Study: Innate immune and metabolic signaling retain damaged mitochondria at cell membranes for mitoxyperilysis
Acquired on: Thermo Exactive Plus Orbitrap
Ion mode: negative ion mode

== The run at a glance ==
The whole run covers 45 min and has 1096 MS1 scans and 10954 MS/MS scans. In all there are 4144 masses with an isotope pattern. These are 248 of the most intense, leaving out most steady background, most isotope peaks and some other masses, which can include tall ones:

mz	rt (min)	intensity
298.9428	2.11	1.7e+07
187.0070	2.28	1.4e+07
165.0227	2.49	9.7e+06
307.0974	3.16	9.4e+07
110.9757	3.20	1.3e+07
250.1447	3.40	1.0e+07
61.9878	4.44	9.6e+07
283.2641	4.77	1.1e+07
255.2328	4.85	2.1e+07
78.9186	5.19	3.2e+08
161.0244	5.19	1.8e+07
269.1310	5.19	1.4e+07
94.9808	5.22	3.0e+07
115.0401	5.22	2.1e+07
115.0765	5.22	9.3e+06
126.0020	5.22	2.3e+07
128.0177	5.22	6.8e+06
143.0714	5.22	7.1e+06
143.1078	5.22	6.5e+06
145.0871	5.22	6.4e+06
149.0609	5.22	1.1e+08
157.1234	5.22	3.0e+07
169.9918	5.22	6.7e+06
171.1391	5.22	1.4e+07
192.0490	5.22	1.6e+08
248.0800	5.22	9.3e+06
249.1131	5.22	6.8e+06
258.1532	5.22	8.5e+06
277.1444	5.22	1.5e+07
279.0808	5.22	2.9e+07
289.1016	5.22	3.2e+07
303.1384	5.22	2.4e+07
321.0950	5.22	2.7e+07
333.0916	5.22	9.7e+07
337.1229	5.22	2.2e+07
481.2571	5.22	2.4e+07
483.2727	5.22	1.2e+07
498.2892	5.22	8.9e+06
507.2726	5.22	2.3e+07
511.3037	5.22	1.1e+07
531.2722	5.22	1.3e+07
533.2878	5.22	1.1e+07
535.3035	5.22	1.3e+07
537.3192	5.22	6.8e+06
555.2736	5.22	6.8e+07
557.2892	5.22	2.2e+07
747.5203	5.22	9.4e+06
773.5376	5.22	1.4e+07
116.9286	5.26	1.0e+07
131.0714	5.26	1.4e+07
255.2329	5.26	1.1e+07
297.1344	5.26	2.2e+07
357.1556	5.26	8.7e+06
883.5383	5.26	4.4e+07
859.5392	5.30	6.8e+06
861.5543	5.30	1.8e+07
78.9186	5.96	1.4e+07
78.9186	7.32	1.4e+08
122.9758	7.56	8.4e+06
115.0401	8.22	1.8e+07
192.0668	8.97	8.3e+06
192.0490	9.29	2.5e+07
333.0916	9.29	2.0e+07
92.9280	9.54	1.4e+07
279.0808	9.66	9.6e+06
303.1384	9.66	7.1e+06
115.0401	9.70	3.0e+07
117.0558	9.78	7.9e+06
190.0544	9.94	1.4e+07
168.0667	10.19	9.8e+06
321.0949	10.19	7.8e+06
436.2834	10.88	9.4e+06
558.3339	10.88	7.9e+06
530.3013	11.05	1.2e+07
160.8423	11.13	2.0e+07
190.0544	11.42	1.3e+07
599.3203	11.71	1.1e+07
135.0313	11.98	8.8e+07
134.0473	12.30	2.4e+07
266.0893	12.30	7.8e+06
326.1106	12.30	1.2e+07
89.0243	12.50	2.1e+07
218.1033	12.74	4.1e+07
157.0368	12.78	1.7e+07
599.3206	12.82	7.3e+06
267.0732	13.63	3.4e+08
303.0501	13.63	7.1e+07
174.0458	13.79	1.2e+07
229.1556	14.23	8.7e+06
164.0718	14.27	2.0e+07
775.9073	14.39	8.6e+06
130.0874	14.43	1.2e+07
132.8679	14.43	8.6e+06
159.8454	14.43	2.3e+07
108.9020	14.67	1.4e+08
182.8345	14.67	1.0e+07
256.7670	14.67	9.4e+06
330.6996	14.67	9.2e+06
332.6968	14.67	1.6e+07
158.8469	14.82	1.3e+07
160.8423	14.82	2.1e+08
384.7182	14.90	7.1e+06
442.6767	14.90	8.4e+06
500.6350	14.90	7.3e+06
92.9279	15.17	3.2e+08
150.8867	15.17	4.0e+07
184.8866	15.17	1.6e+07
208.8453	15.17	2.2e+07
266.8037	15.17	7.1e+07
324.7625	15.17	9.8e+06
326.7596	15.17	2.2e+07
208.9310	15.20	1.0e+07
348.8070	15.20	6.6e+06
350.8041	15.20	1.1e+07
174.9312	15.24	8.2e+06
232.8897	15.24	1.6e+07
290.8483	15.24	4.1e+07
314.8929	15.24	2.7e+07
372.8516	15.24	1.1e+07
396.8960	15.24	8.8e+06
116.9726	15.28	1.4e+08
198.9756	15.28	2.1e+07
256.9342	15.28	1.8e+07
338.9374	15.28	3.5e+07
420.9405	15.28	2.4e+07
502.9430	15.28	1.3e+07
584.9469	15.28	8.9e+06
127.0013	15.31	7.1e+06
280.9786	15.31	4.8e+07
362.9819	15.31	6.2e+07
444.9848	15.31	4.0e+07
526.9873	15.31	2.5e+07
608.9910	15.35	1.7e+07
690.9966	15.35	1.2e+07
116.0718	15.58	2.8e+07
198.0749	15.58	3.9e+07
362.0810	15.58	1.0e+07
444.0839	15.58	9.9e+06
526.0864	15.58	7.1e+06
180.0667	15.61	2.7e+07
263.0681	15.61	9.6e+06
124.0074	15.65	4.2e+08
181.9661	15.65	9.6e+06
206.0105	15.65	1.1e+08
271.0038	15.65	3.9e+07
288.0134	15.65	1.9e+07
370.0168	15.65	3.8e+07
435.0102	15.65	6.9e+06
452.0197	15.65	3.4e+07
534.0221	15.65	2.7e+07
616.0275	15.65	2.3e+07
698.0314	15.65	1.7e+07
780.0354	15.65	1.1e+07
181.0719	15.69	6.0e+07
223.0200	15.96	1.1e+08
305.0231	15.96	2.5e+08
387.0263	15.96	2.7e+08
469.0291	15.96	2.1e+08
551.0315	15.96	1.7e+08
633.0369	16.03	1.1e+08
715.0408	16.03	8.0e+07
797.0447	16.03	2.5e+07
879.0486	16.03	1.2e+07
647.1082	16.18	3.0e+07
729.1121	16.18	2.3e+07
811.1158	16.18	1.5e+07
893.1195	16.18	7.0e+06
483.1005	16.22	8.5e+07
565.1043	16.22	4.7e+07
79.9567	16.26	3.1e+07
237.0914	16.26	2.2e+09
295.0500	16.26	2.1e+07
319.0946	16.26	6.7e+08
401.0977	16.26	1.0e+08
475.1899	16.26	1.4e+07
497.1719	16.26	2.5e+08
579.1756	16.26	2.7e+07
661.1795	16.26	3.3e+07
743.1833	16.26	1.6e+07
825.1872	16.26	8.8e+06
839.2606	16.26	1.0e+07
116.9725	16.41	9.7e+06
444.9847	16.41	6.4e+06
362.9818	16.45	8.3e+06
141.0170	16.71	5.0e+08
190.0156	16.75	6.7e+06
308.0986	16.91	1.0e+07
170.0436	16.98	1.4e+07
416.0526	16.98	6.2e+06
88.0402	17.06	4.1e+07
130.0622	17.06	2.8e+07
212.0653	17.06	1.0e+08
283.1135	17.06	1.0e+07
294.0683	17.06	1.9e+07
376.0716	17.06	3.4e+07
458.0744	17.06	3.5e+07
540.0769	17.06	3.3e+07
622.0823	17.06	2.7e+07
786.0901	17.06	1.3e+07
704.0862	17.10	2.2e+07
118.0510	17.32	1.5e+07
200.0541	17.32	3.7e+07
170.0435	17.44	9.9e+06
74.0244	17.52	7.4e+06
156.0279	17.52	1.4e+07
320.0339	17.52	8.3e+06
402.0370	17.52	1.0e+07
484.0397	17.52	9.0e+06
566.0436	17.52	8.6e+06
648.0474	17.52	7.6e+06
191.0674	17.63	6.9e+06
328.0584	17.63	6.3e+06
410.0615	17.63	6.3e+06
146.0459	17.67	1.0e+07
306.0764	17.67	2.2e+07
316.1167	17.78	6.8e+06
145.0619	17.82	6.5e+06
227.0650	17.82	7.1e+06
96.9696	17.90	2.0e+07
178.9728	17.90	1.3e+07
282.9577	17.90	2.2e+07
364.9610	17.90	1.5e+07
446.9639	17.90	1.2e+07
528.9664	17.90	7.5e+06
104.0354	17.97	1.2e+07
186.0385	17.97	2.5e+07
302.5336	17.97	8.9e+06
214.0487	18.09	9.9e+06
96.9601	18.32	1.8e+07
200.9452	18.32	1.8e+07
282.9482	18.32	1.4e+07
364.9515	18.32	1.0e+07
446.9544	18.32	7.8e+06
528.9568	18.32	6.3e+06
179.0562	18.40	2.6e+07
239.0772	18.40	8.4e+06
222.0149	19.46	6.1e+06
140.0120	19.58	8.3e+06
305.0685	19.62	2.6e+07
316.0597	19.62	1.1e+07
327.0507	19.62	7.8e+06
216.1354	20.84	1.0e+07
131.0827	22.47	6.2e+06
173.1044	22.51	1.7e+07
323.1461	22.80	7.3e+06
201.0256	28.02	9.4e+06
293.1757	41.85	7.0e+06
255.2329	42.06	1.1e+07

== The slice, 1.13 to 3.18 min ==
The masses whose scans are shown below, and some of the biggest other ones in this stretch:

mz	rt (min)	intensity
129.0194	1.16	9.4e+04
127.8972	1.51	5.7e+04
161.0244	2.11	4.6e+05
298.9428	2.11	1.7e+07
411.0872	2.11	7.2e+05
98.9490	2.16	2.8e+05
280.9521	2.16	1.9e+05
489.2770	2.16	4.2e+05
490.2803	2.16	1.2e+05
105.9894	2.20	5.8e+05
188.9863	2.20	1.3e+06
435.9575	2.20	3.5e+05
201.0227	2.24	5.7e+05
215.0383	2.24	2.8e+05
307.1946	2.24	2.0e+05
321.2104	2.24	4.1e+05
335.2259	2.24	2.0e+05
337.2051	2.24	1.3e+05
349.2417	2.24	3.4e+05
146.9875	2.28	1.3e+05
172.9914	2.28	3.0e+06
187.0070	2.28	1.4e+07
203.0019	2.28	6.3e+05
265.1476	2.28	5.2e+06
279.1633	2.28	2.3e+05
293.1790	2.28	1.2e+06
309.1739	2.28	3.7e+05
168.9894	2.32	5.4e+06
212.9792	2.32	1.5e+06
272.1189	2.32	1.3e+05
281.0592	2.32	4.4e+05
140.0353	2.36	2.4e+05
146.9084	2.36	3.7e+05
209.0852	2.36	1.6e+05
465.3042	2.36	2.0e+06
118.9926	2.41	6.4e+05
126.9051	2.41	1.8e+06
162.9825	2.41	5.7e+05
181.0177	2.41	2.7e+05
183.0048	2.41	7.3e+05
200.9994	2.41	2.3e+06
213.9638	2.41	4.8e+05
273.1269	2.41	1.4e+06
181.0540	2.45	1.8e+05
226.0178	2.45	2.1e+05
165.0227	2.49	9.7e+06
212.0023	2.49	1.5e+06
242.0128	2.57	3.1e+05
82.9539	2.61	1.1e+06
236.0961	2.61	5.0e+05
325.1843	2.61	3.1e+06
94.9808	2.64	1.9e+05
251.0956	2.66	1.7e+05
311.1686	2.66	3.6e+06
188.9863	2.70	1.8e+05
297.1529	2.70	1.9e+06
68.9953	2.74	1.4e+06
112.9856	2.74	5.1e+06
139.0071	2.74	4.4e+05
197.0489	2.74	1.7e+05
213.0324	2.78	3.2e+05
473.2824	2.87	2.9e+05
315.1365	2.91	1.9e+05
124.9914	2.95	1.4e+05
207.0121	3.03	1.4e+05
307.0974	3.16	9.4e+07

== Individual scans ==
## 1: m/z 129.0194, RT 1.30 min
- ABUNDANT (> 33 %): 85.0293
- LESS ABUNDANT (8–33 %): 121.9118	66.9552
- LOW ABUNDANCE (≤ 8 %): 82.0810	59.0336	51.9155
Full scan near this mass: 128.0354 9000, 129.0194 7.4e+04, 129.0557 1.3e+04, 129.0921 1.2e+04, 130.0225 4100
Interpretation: Ion C5H5O4-, likely [M-H]- of C5H6O4; structure open. (p = 0.97).
Annotated peaks: 85.0293 C4H5O2- loss of CO2

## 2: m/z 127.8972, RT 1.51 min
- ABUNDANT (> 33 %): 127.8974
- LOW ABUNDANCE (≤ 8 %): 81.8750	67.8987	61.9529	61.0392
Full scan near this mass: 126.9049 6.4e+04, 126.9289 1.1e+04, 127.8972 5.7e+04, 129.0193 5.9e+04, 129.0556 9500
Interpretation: Likely inorganic or metal-containing ion. (p = 0.65)

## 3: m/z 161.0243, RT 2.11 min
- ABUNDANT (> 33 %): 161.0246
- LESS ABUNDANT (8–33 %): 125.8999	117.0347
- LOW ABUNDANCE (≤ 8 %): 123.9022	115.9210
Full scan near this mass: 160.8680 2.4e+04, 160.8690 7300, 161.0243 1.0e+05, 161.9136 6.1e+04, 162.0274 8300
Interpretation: Ion C9H5O3-, likely [M-H]- of C9H6O3; structure open. (p = 0.99).
Possible structures for C9H6O3 [M-H]- (probability): 4-Hydroxycoumarin, O=c1cc(O)c2ccccc2o1, p=39%; not listed, p=61%
Annotated peaks: 117.0347 C8H5O- loss of CO2; 161.0246 C9H5O3- precursor

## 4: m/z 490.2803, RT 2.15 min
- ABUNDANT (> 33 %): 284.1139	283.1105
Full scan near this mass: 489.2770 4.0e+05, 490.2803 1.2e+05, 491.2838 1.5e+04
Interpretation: No formula scored well. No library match.

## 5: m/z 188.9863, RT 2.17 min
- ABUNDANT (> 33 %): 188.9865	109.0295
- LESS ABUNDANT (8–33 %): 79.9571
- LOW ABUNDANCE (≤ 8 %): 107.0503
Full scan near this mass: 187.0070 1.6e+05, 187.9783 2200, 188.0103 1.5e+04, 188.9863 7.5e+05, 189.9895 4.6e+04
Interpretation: Ion C6H5O5S-, likely [M-H]- of C6H6O5S; structure open. (p = 1.00).
Possible structures for C6H6O5S [M-H]- (probability): Pyrocatechol sulfate, O=S(=O)(O)Oc1ccccc1O, p=21%; Quinol sulfate, O=S(=O)(O)Oc1ccc(O)cc1, p=5%; not listed, p=74%
Annotated peaks: 109.0295 C6H5O2- loss of SO3; 188.9865 C6H5O5S- precursor

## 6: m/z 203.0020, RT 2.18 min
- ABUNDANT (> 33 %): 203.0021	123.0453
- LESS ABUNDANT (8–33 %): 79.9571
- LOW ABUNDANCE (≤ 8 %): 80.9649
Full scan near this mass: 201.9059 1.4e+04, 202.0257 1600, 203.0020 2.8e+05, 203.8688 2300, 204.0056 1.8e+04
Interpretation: Ion C7H7O5S-, likely [M-H]- of C7H8O5S; structure open. (p = 1.00).
Annotated peaks: 80.9649 HO3S-; 123.0453 C7H7O2- loss of SO3; 203.0021 C7H7O5S- precursor

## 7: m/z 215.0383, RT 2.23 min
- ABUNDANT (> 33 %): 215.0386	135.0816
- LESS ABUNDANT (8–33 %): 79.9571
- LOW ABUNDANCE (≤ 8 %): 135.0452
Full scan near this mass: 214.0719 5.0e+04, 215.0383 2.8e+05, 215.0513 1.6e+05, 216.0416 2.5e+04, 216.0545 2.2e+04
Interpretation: Ion C9H11O4S-, likely [M-H]- of C9H12O4S; structure open. (p = 1.00). Likely class: Organic sulfuric acids and derivatives.
Possible structures for C9H12O4S [M-H]- (probability): 4-isopropylphenyl sulfate, CC(C)c1ccc(OS(=O)(=O)O)cc1, p=13%; CC(C)c1cccc(OS(=O)(=O)O)c1 (in silico), p=7%; not listed, p=80%
Annotated peaks: 135.0452 C8H7O2- loss of CH4O2S; 135.0816 C9H11O- loss of SO3; 215.0386 C9H11O4S- precursor

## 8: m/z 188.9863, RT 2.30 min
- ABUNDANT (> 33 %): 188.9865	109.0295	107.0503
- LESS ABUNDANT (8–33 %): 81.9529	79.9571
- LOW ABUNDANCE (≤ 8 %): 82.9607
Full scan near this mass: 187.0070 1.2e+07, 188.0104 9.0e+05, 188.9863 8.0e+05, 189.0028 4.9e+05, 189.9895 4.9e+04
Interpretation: Ion C6H5O5S-, likely [M-H]- of C6H6O5S; structure open. (p = 1.00).
Possible structures for C6H6O5S [M-H]- (probability): Pyrocatechol sulfate, O=S(=O)(O)Oc1ccccc1O, p=45%; Quinol sulfate, O=S(=O)(O)Oc1ccc(O)cc1, p=5%; 2,6-dioxocyclohex-3-ene-1-sulfonic acid, O=C1C=CCC(=O)C1S(=O)(=O)O, p=3%; not listed, p=47%
Annotated peaks: 109.0295 C6H5O2- loss of SO3; 188.9865 C6H5O5S- precursor

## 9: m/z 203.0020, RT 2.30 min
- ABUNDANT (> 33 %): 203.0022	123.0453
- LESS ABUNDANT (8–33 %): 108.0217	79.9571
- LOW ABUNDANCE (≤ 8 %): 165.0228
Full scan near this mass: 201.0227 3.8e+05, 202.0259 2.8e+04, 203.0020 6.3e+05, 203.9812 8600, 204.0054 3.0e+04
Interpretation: Ion C7H7O5S-, likely [M-H]- of C7H8O5S; structure open. (p = 0.99). Likely class: Organic sulfuric acids and derivatives.
Possible structures for C7H8O5S [M-H]- (probability): [3-(hydroxymethyl)phenyl] hydrogen sulfate, O=S(=O)(O)Oc1cccc(CO)c1 (in silico), p=7%; O=S(=O)(O)Oc1ccccc1CO (in silico), p=6%; [4-(hydroxymethyl)phenyl] hydrogen sulfate, O=S(=O)(O)Oc1ccc(CO)cc1 (in silico), p=3%; not listed, p=84%
Annotated peaks: 108.0217 C6H4O2-•; 123.0453 C7H7O2- loss of SO3; 203.0022 C7H7O5S- precursor

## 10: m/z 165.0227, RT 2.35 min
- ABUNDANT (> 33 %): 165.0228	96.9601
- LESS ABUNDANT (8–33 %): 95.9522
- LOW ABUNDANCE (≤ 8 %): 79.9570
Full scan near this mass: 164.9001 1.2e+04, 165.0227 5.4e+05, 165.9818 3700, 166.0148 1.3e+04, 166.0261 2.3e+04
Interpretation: Ion C5H9O4S-, likely [M-H]- of C5H10O4S; structure open. (p = 0.99).
Possible structures for C5H10O4S [M-H]- (probability): [(3-methylbut-2-en-1-yl)oxy]sulfonic acid, CC(C)=CCOS(=O)(=O)O, p=16%; pent-2-enyl hydrogen sulfate, CCC=CCOS(=O)(=O)O (in silico), p=3%; not listed, p=81%
Annotated peaks: 96.9601 HO4S- loss of C5H8; 165.0228 C5H9O4S- precursor

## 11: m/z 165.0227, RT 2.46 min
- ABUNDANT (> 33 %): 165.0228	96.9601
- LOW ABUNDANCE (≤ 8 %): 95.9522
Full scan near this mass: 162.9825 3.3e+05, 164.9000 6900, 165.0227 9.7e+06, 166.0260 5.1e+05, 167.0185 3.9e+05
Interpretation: Ion C5H9O4S-, likely [M-H]- of C5H10O4S; structure open. (p = 0.99). Likely class: Organic sulfuric acids and derivatives.
Possible structures for C5H10O4S [M-H]- (probability): [(3-methylbut-2-en-1-yl)oxy]sulfonic acid, CC(C)=CCOS(=O)(=O)O, p=16%; pent-2-enyl hydrogen sulfate, CCC=CCOS(=O)(=O)O (in silico), p=3%; not listed, p=81%
Annotated peaks: 96.9601 HO4S- loss of C5H8; 165.0228 C5H9O4S- precursor

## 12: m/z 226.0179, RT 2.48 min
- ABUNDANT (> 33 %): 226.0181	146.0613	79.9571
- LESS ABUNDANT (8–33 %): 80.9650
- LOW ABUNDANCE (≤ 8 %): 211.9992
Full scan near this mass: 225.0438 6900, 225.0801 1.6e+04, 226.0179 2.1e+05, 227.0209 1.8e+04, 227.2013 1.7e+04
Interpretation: Ion C9H8NO4S-, likely [M-H]- of C9H9NO4S; structure open. (p = 1.00). Likely class: Organic sulfuric acids and derivatives.
Possible structures for C9H9NO4S [M-H]- (probability): (3-methyl-1H-indol-5-yl) hydrogen sulfate, Cc1c[nH]c2ccc(OS(=O)(=O)O)cc12, p=8%; Cn1cc(OS(=O)(=O)O)c2ccccc21 (in silico), p=3%; not listed, p=89%
Annotated peaks: 80.9650 HO3S-; 146.0613 C9H8NO- loss of SO3; 226.0181 C9H8NO4S- precursor

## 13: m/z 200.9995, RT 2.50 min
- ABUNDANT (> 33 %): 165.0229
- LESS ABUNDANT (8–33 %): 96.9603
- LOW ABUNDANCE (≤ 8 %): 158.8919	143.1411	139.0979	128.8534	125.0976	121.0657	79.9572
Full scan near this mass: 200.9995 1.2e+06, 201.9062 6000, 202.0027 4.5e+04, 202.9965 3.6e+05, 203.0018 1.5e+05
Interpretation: Ion C5H10ClO4S-, likely [M+Cl]- of C5H10O4S; structure open. This ion alone may not settle the call. (p = 0.93).
Annotated peaks: 96.9603 HO4S-; 165.0229 C5H9O4S- loss of HCl

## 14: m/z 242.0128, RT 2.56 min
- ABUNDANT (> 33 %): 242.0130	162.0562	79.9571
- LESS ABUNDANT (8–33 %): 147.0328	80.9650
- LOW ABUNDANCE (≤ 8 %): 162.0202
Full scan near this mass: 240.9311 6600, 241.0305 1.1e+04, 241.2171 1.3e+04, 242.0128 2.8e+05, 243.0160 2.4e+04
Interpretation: Ion C9H8NO5S-, likely [M-H]- of C9H9NO5S; structure open. (p = 0.99).
Possible structures for C9H9NO5S [M-H]- (probability): (6-methoxy-1H-indol-5-yl) hydrogen sulfate, COc1cc2[nH]ccc2cc1OS(=O)(=O)O, p=19%; Cn1ccc2cc(OS(=O)(=O)O)c(O)cc21 (in silico), p=7%; not listed, p=74%
Annotated peaks: 80.9650 HO3S-; 147.0328 C8H5NO2-•; 162.0562 C9H8NO2- loss of SO3; 242.0130 C9H8NO5S- precursor

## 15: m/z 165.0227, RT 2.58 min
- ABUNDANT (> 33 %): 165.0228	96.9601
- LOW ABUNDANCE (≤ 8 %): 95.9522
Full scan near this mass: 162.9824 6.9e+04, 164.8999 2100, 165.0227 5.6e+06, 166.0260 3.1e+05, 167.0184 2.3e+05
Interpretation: Ion C5H9O4S-, likely [M-H]- of C5H10O4S; structure open. (p = 0.98).
Possible structures for C5H10O4S [M-H]- (probability): [(3-methylbut-2-en-1-yl)oxy]sulfonic acid, CC(C)=CCOS(=O)(=O)O, p=16%; pent-2-enyl hydrogen sulfate, CCC=CCOS(=O)(=O)O (in silico), p=3%; not listed, p=81%
Annotated peaks: 96.9601 HO4S- loss of C5H8; 165.0228 C5H9O4S- precursor

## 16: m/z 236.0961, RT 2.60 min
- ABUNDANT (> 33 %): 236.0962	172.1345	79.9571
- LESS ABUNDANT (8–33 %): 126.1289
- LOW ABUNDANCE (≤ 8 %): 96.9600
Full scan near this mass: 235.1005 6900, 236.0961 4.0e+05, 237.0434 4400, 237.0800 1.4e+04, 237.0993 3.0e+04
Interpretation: Ion C9H18NO4S-, likely [M-H]- of C9H19NO4S; structure open. (p = 0.99).
Possible structures for C9H19NO4S [M-H]- (probability): (dibutylamino)-oxomethanesulfonic acid, CCCCN(CCCC)C(=O)S(=O)(=O)O, p=11%; not listed, p=89%
Annotated peaks: 96.9600 HO4S-; 126.1289 C8H16N-; 172.1345 C9H18NO2- loss of O2S; 236.0962 C9H18NO4S- precursor

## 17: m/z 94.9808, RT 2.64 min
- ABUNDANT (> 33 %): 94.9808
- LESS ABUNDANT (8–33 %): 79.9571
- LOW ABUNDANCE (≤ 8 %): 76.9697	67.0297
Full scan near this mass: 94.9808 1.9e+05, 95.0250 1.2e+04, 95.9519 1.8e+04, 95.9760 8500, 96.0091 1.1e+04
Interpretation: Ion CH3O3S-, likely [M-H]- of CH4O3S; structure open. (p = 0.99).
Possible structures for CH4O3S [M-H]- (probability): Methanesulfonic acid, CS(=O)(=O)O, p=46%; O=[SH](O)=CO, p=3%; not listed, p=51%
Annotated peaks: 76.9697 CHO2S- loss of H2O; 94.9808 CH3O3S- precursor

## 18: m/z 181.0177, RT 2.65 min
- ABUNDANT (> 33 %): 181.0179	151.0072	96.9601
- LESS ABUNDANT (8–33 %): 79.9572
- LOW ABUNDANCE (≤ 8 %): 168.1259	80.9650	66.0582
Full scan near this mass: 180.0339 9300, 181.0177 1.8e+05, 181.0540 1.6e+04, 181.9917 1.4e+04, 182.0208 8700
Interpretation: Ion C5H9O5S-, likely [M-H]- of C5H10O5S; structure open. (p = 0.99).
Possible structures for C5H10O5S [M-H]- (probability): CC1(COS(=O)(=O)O)COC1 (in silico), p=11%; (5-methyl-2,2-dioxo-1,3,2-dioxathian-5-yl)methanol, CC1(CO)COS(=O)(=O)OC1, p=7%; not listed, p=82%
Annotated peaks: 80.9650 HO3S-; 96.9601 HO4S- loss of C5H8O; 151.0072 C4H7O4S- loss of CH2O; 181.0179 C5H9O5S- precursor

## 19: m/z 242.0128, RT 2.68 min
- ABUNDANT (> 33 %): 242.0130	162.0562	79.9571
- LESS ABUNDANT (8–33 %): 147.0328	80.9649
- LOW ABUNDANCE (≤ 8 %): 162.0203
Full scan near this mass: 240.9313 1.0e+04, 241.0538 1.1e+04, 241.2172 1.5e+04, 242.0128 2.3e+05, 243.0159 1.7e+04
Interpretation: Ion C9H8NO5S-, likely [M-H]- of C9H9NO5S; structure open. (p = 0.99). Likely class: Organic sulfuric acids and derivatives.
Possible structures for C9H9NO5S [M-H]- (probability): (6-methoxy-1H-indol-5-yl) hydrogen sulfate, COc1cc2[nH]ccc2cc1OS(=O)(=O)O, p=19%; Cn1ccc2cc(OS(=O)(=O)O)c(O)cc21 (in silico), p=7%; not listed, p=74%
Annotated peaks: 80.9649 HO3S-; 147.0328 C8H5NO2-•; 162.0562 C9H8NO2- loss of SO3; 242.0130 C9H8NO5S- precursor

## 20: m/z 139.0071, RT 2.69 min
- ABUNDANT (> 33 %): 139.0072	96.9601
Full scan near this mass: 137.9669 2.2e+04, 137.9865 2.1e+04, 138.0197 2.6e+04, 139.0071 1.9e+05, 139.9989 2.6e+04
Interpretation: Ion C3H7O4S-, likely [M-H]- of C3H8O4S; structure open. (p = 0.98).
Possible structures for C3H8O4S [M-H]- (probability): propyl hydrogen sulfate, CCCOS(=O)(=O)O, p=12%; propan-2-yl hydrogen sulfate, CC(C)OS(=O)(=O)O, p=11%; not listed, p=77%
Annotated peaks: 96.9601 HO4S- loss of C3H6; 139.0072 C3H7O4S- precursor

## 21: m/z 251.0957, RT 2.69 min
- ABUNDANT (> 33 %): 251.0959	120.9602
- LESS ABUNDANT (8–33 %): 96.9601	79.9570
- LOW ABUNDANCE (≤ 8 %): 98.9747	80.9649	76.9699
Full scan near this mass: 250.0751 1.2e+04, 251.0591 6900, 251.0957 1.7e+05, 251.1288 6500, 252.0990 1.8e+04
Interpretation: Ion C10H19O5S-, likely [M-H]- of C10H20O5S; structure open. (p = 0.96).
Possible structures for C10H20O5S [M-H]- (probability): 2-octoxy-2-oxoethanesulfonic acid, CCCCCCCCOC(=O)CS(=O)(=O)O, p=31%; 2-(6-methylheptoxy)-2-oxoethanesulfonic acid, CC(C)CCCCCOC(=O)CS(=O)(=O)O, p=6%; CCCCC(CC)COC(=O)CS(=O)(=O)O (in silico), p=5%; not listed, p=58%
Annotated peaks: 76.9699 CHO2S-; 96.9601 HO4S-; 120.9602 C2HO4S-; 251.0959 C10H19O5S- precursor

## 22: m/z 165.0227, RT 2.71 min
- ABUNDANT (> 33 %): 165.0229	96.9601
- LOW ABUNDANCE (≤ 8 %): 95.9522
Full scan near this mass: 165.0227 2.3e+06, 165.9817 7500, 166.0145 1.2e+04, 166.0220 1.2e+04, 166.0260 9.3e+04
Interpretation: Ion C5H9O4S-, likely [M-H]- of C5H10O4S; structure open. (p = 0.98).
Possible structures for C5H10O4S [M-H]- (probability): [(3-methylbut-2-en-1-yl)oxy]sulfonic acid, CC(C)=CCOS(=O)(=O)O, p=16%; pent-2-enyl hydrogen sulfate, CCC=CCOS(=O)(=O)O (in silico), p=3%; not listed, p=81%
Annotated peaks: 96.9601 HO4S- loss of C5H8; 165.0229 C5H9O4S- precursor

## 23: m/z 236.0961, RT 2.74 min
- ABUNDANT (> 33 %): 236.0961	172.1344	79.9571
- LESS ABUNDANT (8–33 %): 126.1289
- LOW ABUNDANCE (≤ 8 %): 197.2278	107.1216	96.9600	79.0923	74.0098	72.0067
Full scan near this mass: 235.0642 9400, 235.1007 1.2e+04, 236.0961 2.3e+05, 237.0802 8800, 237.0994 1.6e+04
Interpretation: Ion C9H18NO4S-, likely [M-H]- of C9H19NO4S; structure open. (p = 0.98).
Possible structures for C9H19NO4S [M-H]- (probability): (dibutylamino)-oxomethanesulfonic acid, CCCCN(CCCC)C(=O)S(=O)(=O)O, p=11%; not listed, p=89%
Annotated peaks: 96.9600 HO4S-; 126.1289 C8H16N-; 172.1344 C9H18NO2- loss of O2S; 236.0961 C9H18NO4S- precursor

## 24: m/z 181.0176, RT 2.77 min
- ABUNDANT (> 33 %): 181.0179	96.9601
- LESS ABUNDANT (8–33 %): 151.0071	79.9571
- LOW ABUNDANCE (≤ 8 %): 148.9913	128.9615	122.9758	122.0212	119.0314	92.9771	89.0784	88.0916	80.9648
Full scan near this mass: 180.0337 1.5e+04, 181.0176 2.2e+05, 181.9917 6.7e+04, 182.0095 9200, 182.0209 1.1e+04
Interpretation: Ion C5H9O5S-, likely [M-H]- of C5H10O5S; structure open. (p = 0.99).
Possible structures for C5H10O5S [M-H]- (probability): CC1(COS(=O)(=O)O)COC1 (in silico), p=11%; (5-methyl-2,2-dioxo-1,3,2-dioxathian-5-yl)methanol, CC1(CO)COS(=O)(=O)OC1, p=7%; not listed, p=82%
Annotated peaks: 80.9648 HO3S-; 96.9601 HO4S- loss of C5H8O; 122.9758 C2H3O4S- loss of C3H6O; 148.9913 C4H5O4S- loss of CH4O; 151.0071 C4H7O4S- loss of CH2O; 181.0179 C5H9O5S- precursor

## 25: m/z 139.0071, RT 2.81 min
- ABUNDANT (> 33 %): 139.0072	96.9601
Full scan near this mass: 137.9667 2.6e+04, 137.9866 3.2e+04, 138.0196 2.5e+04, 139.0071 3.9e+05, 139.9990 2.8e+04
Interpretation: Ion C3H7O4S-, likely [M-H]- of C3H8O4S; structure open. (p = 0.98).
Possible structures for C3H8O4S [M-H]- (probability): propyl hydrogen sulfate, CCCOS(=O)(=O)O, p=12%; propan-2-yl hydrogen sulfate, CC(C)OS(=O)(=O)O, p=11%; not listed, p=77%
Annotated peaks: 96.9601 HO4S- loss of C3H6; 139.0072 C3H7O4S- precursor

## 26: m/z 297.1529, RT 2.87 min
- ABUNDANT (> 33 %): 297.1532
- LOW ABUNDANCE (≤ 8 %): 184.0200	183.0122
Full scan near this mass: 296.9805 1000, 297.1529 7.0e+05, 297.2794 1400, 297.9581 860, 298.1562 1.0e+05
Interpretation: Ion C16H25O3S-, likely [M-H]- of C16H26O3S; structure open. (p = 1.00).
Possible structures for C16H26O3S [M-H]- (probability): 4-decan-2-ylbenzenesulfonic acid, CCCCCCCCC(C)c1ccc(S(=O)(=O)O)cc1, p=18%; 4-decan-3-ylbenzenesulfonic acid, CCCCCCCC(CC)c1ccc(S(=O)(=O)O)cc1, p=7%; C10-LAS, CCCCCCC(CCC)c1ccc(S(=O)(=O)O)cc1, p=5%; 4-decan-5-ylbenzenesulfonic acid, CCCCCC(CCCC)c1ccc(S(=O)(=O)O)cc1, p=3%; not listed, p=67%
Annotated peaks: 183.0122 C8H7O3S-; 184.0200 C8H8O3S-•; 297.1532 C16H25O3S- precursor

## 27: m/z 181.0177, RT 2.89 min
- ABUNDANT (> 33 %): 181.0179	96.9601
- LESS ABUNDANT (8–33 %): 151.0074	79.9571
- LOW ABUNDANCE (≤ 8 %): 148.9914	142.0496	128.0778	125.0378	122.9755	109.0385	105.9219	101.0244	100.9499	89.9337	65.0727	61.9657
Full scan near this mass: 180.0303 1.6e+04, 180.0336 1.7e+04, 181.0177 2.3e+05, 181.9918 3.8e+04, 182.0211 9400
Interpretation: Ion C5H9O5S-, likely [M-H]- of C5H10O5S; structure open. (p = 0.97).
Possible structures for C5H10O5S [M-H]- (probability): CC1(COS(=O)(=O)O)COC1 (in silico), p=11%; (5-methyl-2,2-dioxo-1,3,2-dioxathian-5-yl)methanol, CC1(CO)COS(=O)(=O)OC1, p=7%; not listed, p=82%
Annotated peaks: 96.9601 HO4S- loss of C5H8O; 101.0244 C4H5O3- loss of CH4O2S; 122.9755 C2H3O4S- loss of C3H6O; 148.9914 C4H5O4S- loss of CH4O; 151.0074 C4H7O4S- loss of CH2O; 181.0179 C5H9O5S- precursor

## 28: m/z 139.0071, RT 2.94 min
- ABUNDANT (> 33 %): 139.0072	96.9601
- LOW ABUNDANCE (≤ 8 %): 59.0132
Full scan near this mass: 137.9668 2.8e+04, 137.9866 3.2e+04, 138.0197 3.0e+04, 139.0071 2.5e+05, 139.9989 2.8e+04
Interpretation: Ion C3H7O4S-, likely [M-H]- of C3H8O4S; structure open. (p = 0.98).
Possible structures for C3H8O4S [M-H]- (probability): propyl hydrogen sulfate, CCCOS(=O)(=O)O, p=12%; propan-2-yl hydrogen sulfate, CC(C)OS(=O)(=O)O, p=11%; not listed, p=77%
Annotated peaks: 96.9601 HO4S- loss of C3H6; 139.0072 C3H7O4S- precursor

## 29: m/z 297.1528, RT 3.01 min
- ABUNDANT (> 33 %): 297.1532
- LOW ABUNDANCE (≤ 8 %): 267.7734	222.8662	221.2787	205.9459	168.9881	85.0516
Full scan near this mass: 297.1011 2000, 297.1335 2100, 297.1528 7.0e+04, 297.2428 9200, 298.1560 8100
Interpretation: Composition C16H25O3S-; not identified further. A better scan would help confirm this.

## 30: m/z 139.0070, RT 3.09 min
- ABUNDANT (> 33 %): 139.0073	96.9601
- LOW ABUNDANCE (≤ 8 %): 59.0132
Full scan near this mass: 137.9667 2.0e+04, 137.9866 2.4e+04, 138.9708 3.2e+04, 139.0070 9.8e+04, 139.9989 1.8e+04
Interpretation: Ion C3H7O4S-, likely [M-H]- of C3H8O4S; structure open. (p = 0.98).
Possible structures for C3H8O4S [M-H]- (probability): propyl hydrogen sulfate, CCCOS(=O)(=O)O, p=12%; propan-2-yl hydrogen sulfate, CC(C)OS(=O)(=O)O, p=11%; not listed, p=77%
Annotated peaks: 96.9601 HO4S- loss of C3H6; 139.0073 C3H7O4S- precursor

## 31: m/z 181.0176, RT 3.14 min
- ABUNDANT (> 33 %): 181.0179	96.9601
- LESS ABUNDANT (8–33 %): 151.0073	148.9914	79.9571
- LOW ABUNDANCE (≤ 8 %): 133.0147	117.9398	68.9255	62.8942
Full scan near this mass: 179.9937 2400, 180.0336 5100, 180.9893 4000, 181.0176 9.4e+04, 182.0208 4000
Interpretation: Ion C5H9O5S-, likely [M-H]- of C5H10O5S; structure open. (p = 0.98). Likely class: Organic sulfuric acids and derivatives.
Possible structures for C5H10O5S [M-H]- (probability): CC1(COS(=O)(=O)O)COC1 (in silico), p=11%; (5-methyl-2,2-dioxo-1,3,2-dioxathian-5-yl)methanol, CC1(CO)COS(=O)(=O)OC1, p=7%; not listed, p=82%
Annotated peaks: 96.9601 HO4S- loss of C5H8O; 133.0147 C4H5O5- loss of CH4S; 148.9914 C4H5O4S- loss of CH4O; 151.0073 C4H7O4S- loss of CH2O; 181.0179 C5H9O5S- precursor

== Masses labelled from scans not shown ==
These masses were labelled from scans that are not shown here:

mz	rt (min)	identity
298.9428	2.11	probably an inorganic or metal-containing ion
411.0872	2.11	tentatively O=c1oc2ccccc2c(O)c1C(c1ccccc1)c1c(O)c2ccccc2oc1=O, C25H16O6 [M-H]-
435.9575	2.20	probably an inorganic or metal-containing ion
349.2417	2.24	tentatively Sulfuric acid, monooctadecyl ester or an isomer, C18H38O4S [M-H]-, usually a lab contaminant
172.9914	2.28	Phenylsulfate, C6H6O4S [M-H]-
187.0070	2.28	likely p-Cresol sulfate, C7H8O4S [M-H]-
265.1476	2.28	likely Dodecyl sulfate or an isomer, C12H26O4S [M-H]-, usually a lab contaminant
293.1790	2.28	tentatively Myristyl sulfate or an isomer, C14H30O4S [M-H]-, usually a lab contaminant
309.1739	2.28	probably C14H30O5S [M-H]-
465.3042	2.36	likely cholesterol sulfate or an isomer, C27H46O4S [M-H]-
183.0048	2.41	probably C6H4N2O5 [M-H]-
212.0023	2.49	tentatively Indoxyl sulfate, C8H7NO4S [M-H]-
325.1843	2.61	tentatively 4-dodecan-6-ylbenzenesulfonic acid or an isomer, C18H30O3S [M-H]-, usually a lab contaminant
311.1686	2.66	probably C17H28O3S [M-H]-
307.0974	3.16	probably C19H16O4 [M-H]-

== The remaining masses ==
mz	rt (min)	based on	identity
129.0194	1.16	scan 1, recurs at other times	probably C5H6O4 [M-H]- (perhaps background, or a peak's tail)
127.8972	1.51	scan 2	probably an inorganic or metal-containing ion
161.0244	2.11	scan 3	probably C9H6O3 [M-H]-
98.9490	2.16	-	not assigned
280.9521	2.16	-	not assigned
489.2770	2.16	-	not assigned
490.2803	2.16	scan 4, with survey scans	probably an isotope peak of 489.2770
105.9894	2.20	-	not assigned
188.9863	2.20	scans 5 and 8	probably C6H6O5S [M-H]-
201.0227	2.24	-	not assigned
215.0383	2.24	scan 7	probably C9H12O4S [M-H]-
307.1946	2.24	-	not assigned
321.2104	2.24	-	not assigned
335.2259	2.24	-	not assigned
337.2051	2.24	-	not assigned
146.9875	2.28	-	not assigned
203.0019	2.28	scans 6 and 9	probably C7H8O5S [M-H]-
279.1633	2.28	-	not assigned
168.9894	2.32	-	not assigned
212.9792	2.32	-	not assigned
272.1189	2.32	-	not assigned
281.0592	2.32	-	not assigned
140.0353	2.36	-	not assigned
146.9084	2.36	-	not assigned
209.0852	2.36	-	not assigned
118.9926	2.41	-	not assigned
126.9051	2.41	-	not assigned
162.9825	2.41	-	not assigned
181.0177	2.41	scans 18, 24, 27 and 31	probably C5H10O5S [M-H]-
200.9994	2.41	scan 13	probably C5H10O4S [M+Cl]-
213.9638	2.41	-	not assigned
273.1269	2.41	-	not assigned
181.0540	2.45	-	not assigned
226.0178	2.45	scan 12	probably C9H9NO4S [M-H]-
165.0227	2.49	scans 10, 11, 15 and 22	probably C5H10O4S [M-H]-
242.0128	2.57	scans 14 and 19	probably C9H9NO5S [M-H]-
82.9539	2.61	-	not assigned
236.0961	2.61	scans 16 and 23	probably C9H19NO4S [M-H]-
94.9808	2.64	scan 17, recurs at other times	probably CH4O3S [M-H]- (perhaps background, or a peak's tail)
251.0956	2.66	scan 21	probably C10H20O5S [M-H]-
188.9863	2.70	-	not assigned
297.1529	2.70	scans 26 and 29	probably C16H26O3S [M-H]-
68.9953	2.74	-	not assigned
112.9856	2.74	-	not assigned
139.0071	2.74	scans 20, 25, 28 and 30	probably C3H8O4S [M-H]-
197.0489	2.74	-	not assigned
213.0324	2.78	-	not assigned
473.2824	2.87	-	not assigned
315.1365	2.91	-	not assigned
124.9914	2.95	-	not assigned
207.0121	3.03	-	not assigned